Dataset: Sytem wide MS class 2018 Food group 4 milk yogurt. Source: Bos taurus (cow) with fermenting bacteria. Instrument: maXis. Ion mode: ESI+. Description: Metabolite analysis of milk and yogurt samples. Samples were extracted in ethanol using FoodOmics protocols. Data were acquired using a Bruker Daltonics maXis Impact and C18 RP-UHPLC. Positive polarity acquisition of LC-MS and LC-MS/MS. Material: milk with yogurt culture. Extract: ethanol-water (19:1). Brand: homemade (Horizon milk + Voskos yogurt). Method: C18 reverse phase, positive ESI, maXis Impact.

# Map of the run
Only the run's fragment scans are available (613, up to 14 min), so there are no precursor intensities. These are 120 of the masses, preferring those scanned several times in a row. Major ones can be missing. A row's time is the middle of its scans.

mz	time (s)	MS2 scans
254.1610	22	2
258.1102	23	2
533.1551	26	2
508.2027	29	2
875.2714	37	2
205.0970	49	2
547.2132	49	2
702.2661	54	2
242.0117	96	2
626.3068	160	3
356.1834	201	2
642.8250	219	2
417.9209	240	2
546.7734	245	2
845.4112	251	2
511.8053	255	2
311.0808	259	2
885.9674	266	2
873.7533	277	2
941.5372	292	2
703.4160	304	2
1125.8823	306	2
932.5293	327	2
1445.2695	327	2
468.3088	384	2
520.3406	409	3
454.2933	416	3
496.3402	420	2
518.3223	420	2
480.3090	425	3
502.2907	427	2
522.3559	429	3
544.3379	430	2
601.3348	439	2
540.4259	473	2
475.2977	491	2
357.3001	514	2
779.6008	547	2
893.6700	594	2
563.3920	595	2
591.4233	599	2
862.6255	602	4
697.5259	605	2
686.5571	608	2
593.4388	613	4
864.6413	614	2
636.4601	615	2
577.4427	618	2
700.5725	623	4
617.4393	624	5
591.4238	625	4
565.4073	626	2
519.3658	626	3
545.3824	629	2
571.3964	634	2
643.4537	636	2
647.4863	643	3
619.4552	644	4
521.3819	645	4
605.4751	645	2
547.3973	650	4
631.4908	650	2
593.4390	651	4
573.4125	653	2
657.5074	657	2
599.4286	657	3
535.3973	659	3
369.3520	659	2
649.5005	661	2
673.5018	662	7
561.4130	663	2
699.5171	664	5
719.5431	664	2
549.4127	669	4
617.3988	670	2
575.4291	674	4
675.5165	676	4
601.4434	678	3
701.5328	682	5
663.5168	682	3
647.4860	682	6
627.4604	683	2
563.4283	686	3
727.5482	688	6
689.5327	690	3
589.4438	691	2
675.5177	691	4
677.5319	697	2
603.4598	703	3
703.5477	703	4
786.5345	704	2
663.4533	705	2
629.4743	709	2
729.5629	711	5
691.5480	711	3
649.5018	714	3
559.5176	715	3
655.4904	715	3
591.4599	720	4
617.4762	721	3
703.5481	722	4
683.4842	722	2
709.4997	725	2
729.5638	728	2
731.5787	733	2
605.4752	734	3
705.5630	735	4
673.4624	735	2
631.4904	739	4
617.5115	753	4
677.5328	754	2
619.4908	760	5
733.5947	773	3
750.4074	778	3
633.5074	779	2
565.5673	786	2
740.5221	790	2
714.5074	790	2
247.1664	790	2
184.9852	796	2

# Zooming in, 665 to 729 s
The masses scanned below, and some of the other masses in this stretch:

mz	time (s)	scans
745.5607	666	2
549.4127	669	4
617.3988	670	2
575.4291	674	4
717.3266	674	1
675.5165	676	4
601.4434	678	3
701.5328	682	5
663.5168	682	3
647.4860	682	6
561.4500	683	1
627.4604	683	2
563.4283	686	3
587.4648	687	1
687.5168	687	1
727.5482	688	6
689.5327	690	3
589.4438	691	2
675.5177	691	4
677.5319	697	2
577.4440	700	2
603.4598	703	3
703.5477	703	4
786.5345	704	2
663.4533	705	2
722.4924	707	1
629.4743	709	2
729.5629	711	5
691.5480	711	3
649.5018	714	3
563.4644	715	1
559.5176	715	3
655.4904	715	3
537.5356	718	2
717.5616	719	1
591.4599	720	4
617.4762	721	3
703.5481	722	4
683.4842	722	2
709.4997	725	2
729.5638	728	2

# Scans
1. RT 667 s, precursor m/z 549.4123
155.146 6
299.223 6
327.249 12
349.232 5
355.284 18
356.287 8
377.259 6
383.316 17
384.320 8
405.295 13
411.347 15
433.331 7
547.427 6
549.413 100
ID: Composition C31H58NaO6+; not identified further. This scan alone may not settle the call.

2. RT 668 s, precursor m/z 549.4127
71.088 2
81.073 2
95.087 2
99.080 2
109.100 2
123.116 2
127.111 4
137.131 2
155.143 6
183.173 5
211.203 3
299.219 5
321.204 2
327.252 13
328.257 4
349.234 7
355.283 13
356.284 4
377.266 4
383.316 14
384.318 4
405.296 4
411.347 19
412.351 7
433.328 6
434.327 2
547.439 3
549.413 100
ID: Ion formula probably C31H58NaO6+.
Annotated peaks:
- m/z 99.080 C6H11O+
- m/z 123.116 C9H15+
- m/z 127.111 C8H15O+
- m/z 155.143 C10H19O+
- m/z 299.219 C15H32NaO4+
- m/z 321.204 C17H30NaO4+
- m/z 349.234 C19H34NaO4+
- m/z 355.283 C19H40NaO4+
- m/z 377.266 C21H38NaO4+
- m/z 383.316 C23H43O4+
- m/z 411.347 C25H47O4+
- m/z 433.328 C25H46NaO4+
- m/z 549.413 precursor

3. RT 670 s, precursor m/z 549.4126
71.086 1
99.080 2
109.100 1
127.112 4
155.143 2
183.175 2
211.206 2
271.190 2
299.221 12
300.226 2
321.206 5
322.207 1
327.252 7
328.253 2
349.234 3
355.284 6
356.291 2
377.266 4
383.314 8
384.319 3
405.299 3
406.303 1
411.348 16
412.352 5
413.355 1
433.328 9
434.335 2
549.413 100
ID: Ion formula probably C31H58NaO6+.
Annotated peaks:
- m/z 71.086 C5H11+
- m/z 99.080 C6H11O+
- m/z 127.112 C8H15O+
- m/z 155.143 C10H19O+
- m/z 183.175 C12H23O+
- m/z 211.206 C14H27O+
- m/z 271.190 C15H27O4+
- m/z 299.221 C17H31O4+
- m/z 327.252 C19H35O4+
- m/z 349.234 C19H34NaO4+
- m/z 355.284 C21H39O4+
- m/z 377.266 C21H38NaO4+
- m/z 383.314 C21H44NaO4+
- m/z 405.299 C23H42NaO4+
- m/z 411.348 C25H47O4+
- m/z 433.328 C25H46NaO4+
- m/z 549.413 precursor

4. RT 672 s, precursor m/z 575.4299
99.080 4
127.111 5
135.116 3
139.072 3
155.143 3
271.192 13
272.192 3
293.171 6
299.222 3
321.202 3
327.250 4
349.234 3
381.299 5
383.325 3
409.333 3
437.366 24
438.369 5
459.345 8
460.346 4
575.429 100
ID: Composition C33H60NaO6+; not identified further. This scan alone may not settle the call.

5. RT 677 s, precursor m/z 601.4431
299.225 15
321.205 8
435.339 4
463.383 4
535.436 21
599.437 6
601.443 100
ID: Composition C35H62NaO6+; not identified further. This scan alone may not settle the call.

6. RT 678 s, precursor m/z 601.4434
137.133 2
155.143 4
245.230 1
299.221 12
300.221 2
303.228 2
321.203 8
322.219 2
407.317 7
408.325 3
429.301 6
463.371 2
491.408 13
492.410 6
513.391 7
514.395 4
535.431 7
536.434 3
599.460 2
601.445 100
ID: Ion formula probably C35H62NaO6+.
Annotated peaks:
- m/z 137.133 C10H17+
- m/z 155.143 C10H19O+
- m/z 299.221 C15H32NaO4+
- m/z 321.203 C17H30NaO4+
- m/z 407.317 C25H43O4+
- m/z 408.325 C25H44O4+•
- m/z 513.391 C31H54NaO4+
- m/z 601.445 precursor

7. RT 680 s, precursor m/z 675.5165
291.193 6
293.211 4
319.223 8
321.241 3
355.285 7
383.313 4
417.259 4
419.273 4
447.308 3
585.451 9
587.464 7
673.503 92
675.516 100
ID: Ion formula probably C39H72NaO7+. This scan alone may not settle the call.

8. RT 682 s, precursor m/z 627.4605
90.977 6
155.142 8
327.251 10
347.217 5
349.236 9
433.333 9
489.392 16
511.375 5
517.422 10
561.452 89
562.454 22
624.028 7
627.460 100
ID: C37H64NaO6+; most likely C37H64O6 as [M+Na]+. No structure assigned. Estimated probability 0.87. Class: Glycerolipids. This scan alone may not settle the call.
Annotated peaks:
- m/z 155.142 C10H19O+
- m/z 327.251 C17H36NaO4+
- m/z 349.236 C19H34NaO4+
- m/z 433.333 C27H45O4+
- m/z 489.392 C29H54NaO4+
- m/z 511.375 C31H52NaO4+
- m/z 517.422 C31H58NaO4+
- m/z 627.460 precursor

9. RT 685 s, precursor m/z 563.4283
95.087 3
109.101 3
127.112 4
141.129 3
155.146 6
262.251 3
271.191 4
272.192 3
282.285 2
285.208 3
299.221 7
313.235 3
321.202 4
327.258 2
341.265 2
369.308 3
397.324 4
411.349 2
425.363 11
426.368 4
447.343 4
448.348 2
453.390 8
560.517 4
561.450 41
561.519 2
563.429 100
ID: Composition C32H60NaO6+; not identified further. This scan alone may not settle the call.

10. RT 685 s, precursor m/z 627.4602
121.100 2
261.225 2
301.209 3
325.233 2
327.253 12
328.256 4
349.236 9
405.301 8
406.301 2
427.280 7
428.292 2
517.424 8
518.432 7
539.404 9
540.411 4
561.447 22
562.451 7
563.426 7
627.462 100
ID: Composition C37H64NaO6+; not identified further.

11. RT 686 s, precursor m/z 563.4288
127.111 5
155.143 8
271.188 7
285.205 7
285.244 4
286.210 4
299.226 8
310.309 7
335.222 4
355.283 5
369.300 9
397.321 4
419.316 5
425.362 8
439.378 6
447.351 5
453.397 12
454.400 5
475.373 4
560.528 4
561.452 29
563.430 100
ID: Ion formula probably C32H60NaO6+.

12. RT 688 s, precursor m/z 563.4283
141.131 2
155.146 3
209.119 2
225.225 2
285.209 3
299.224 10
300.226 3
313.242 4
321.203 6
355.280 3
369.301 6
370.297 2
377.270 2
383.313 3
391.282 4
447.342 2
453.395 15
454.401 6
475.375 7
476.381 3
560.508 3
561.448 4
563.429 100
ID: Ion formula probably C32H60NaO6+.
Annotated peaks:
- m/z 321.203 C17H30NaO4+
- m/z 369.301 C22H41O4+
- m/z 383.313 C21H44NaO4+
- m/z 391.282 C22H40NaO4+
- m/z 453.395 C28H53O4+
- m/z 475.375 C28H52NaO4+
- m/z 563.429 precursor

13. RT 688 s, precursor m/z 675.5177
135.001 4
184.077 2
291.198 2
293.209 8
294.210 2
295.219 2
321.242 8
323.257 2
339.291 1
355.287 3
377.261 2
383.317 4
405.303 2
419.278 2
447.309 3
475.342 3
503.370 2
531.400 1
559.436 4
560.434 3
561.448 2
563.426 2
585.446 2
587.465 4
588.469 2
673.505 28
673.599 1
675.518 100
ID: Ion formula probably C39H72NaO7+. This scan alone may not settle the call.

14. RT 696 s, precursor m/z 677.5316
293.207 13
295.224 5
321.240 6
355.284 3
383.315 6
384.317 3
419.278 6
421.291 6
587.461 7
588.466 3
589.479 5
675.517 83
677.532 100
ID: Ion formula probably C39H74NaO7+.

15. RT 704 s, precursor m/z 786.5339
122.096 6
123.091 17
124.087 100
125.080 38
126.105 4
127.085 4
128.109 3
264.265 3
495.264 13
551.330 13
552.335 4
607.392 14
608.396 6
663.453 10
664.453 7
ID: Fragments with one fitting formula: 124.087 C6H10N3+, 123.091 C7H11N2+, 122.096 C8H12N+.

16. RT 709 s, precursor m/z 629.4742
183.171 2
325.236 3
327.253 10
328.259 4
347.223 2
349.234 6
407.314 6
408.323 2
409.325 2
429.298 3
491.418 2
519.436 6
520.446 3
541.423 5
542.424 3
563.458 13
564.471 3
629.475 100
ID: Composition C37H66NaO6+; not identified further. Estimated probability 0.91. Class: Glycerolipids.
Annotated peaks:
- m/z 325.236 C17H34NaO4+
- m/z 327.253 C19H35O4+
- m/z 347.223 C21H31O4+
- m/z 349.234 C19H34NaO4+
- m/z 407.314 C23H44NaO4+
- m/z 429.298 C25H42NaO4+
- m/z 541.423 C33H58NaO4+
- m/z 629.475 precursor

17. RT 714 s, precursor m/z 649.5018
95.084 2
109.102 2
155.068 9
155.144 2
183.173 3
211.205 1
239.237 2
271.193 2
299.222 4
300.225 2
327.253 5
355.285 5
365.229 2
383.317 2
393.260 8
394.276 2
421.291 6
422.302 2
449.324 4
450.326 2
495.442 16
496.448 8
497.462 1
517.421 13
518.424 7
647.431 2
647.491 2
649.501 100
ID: Ion formula probably C37H70NaO7+.
Annotated peaks:
- m/z 109.102 C8H13+
- m/z 155.068 C6H12NaO3+
- m/z 155.144 C10H19O+
- m/z 211.205 C14H27O+
- m/z 239.237 C16H31O+
- m/z 299.222 C17H31O4+
- m/z 327.253 C19H35O4+
- m/z 355.285 C21H39O4+
- m/z 365.229 C19H34NaO5+
- m/z 383.317 C23H43O4+
- m/z 393.260 C21H38NaO5+
- m/z 421.291 C23H42NaO5+
- m/z 449.324 C25H46NaO5+
- m/z 495.442 C31H59O4+
- m/z 517.421 C31H58NaO4+
- m/z 649.501 precursor

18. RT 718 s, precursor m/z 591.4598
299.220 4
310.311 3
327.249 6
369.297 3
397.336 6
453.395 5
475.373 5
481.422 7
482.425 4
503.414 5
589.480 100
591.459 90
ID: Ion formula probably C34H64NaO6+.

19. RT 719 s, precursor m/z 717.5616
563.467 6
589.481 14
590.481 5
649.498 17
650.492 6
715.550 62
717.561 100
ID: Candidate ion formulas, none certain: C39H77N2O9+ 0.12. Neutral losses: C5H8 to 649.498.

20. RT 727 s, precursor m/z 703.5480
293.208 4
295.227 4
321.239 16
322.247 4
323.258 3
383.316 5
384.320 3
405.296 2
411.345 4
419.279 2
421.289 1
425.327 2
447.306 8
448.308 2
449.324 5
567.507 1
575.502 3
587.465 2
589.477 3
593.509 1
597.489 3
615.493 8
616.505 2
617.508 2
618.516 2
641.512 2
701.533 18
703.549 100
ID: Ion formula probably C41H76NaO7+.

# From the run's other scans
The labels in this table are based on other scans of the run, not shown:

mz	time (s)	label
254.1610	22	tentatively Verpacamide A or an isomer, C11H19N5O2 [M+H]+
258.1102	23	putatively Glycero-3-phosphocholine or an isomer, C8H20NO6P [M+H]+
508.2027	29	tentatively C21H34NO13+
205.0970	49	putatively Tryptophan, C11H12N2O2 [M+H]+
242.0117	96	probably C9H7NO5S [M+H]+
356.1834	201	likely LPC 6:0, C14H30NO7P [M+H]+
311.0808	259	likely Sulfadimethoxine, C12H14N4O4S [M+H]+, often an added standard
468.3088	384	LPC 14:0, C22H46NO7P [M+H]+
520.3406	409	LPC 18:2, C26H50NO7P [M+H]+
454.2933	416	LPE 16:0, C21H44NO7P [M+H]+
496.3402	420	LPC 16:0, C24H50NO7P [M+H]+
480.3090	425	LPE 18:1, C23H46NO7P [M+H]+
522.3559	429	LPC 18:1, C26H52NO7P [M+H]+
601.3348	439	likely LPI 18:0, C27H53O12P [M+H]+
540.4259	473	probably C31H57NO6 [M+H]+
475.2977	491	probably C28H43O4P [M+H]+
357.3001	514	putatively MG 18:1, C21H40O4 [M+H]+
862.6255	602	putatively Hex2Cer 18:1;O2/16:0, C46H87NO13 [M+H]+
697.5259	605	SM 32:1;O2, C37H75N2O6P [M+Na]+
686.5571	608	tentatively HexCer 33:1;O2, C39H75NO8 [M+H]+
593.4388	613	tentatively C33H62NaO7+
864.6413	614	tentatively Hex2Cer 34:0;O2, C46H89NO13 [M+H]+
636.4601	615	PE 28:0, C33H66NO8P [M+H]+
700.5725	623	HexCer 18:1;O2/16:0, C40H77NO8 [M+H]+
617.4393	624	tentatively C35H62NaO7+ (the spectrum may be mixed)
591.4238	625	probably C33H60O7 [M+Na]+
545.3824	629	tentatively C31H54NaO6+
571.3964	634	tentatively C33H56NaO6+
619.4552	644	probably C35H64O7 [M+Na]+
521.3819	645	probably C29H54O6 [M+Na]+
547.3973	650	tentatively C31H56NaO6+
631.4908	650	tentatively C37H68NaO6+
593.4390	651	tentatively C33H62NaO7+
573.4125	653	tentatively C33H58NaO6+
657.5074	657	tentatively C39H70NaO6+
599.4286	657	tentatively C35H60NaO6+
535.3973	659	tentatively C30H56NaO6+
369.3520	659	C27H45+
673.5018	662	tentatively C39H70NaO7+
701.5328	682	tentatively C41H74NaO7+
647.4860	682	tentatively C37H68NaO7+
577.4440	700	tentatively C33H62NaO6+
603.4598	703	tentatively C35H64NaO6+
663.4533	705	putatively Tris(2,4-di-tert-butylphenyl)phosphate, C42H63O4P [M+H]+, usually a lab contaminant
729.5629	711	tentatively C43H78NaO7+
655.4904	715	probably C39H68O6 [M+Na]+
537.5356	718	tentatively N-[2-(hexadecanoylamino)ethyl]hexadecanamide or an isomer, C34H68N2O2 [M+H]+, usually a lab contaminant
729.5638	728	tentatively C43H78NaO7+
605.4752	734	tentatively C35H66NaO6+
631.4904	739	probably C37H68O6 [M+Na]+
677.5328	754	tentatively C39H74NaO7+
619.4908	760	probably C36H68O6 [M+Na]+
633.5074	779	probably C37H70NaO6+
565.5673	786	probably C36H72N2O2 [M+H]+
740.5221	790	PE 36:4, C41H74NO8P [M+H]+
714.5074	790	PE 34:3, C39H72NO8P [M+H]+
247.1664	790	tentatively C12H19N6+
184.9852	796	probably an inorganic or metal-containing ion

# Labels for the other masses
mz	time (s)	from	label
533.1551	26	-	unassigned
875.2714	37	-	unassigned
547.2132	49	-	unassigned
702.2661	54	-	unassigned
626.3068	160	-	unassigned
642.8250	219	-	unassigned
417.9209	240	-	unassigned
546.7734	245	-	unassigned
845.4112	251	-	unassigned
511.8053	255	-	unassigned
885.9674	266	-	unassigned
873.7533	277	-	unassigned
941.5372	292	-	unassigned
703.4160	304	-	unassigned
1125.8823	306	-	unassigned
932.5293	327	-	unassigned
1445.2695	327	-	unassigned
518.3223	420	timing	probably [M+Na]+ of the molecule that gives 496.3402 (LPC 16:0)
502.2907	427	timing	probably [M+Na]+ of the molecule that gives 480.3090 (LPE 18:1)
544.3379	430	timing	probably [M+Na]+ of the molecule that gives 522.3559 (LPC 18:1)
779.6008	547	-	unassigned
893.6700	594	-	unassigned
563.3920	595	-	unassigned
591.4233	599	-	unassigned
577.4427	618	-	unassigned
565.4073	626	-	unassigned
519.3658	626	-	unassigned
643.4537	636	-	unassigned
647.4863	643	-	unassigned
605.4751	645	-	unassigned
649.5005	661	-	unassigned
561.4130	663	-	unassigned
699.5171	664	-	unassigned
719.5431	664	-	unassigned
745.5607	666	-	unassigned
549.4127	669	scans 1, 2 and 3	probably C31H58NaO6+
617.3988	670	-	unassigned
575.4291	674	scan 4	probably C33H60NaO6+
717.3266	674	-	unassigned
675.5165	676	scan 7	tentatively C39H72NaO7+
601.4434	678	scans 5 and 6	probably C35H62NaO6+
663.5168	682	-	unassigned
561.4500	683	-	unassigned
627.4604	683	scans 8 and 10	probably C37H64O6 [M+Na]+
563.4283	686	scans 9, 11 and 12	probably C32H60NaO6+
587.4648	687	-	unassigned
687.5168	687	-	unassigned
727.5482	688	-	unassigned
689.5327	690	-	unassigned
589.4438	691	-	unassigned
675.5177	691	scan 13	tentatively C39H72NaO7+
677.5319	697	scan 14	tentatively C39H74NaO7+
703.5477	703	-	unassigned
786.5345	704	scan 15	unassigned
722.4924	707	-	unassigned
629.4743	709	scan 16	C37H66NaO6+
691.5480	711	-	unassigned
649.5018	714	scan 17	tentatively C37H70NaO7+
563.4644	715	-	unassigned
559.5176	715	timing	probably [M+Na]+ of the molecule that gives 537.5356 (tentatively N-[2-(hexadecanoylamino)ethyl]hexadecanamide or an isomer), usually a lab contaminant
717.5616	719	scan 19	unassigned
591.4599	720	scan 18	tentatively C34H64NaO6+
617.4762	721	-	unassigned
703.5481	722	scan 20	tentatively C41H76NaO7+
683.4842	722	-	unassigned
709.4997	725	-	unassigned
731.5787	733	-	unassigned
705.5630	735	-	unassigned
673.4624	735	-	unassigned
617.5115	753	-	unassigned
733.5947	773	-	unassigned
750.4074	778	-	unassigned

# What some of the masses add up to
- At 420 s, 2 masses probably come from one molecule, LPC 16:0 (C24H50NO7P): 496.3402 [M+H]+ and 518.3223 [M+Na]+.
- At 425 s, 2 masses probably come from one molecule, LPE 18:1 (C23H46NO7P): 480.3090 [M+H]+ and 502.2907 [M+Na]+.
- At 429 s, 2 masses probably come from one molecule, LPC 18:1 (C26H52NO7P): 522.3559 [M+H]+ and 544.3379 [M+Na]+.
- At 718 s, 2 masses probably come from one molecule, tentatively N-[2-(hexadecanoylamino)ethyl]hexadecanamide or an isomer (C34H68N2O2), usually a lab contaminant: 537.5356 [M+H]+ and 559.5176 [M+Na]+.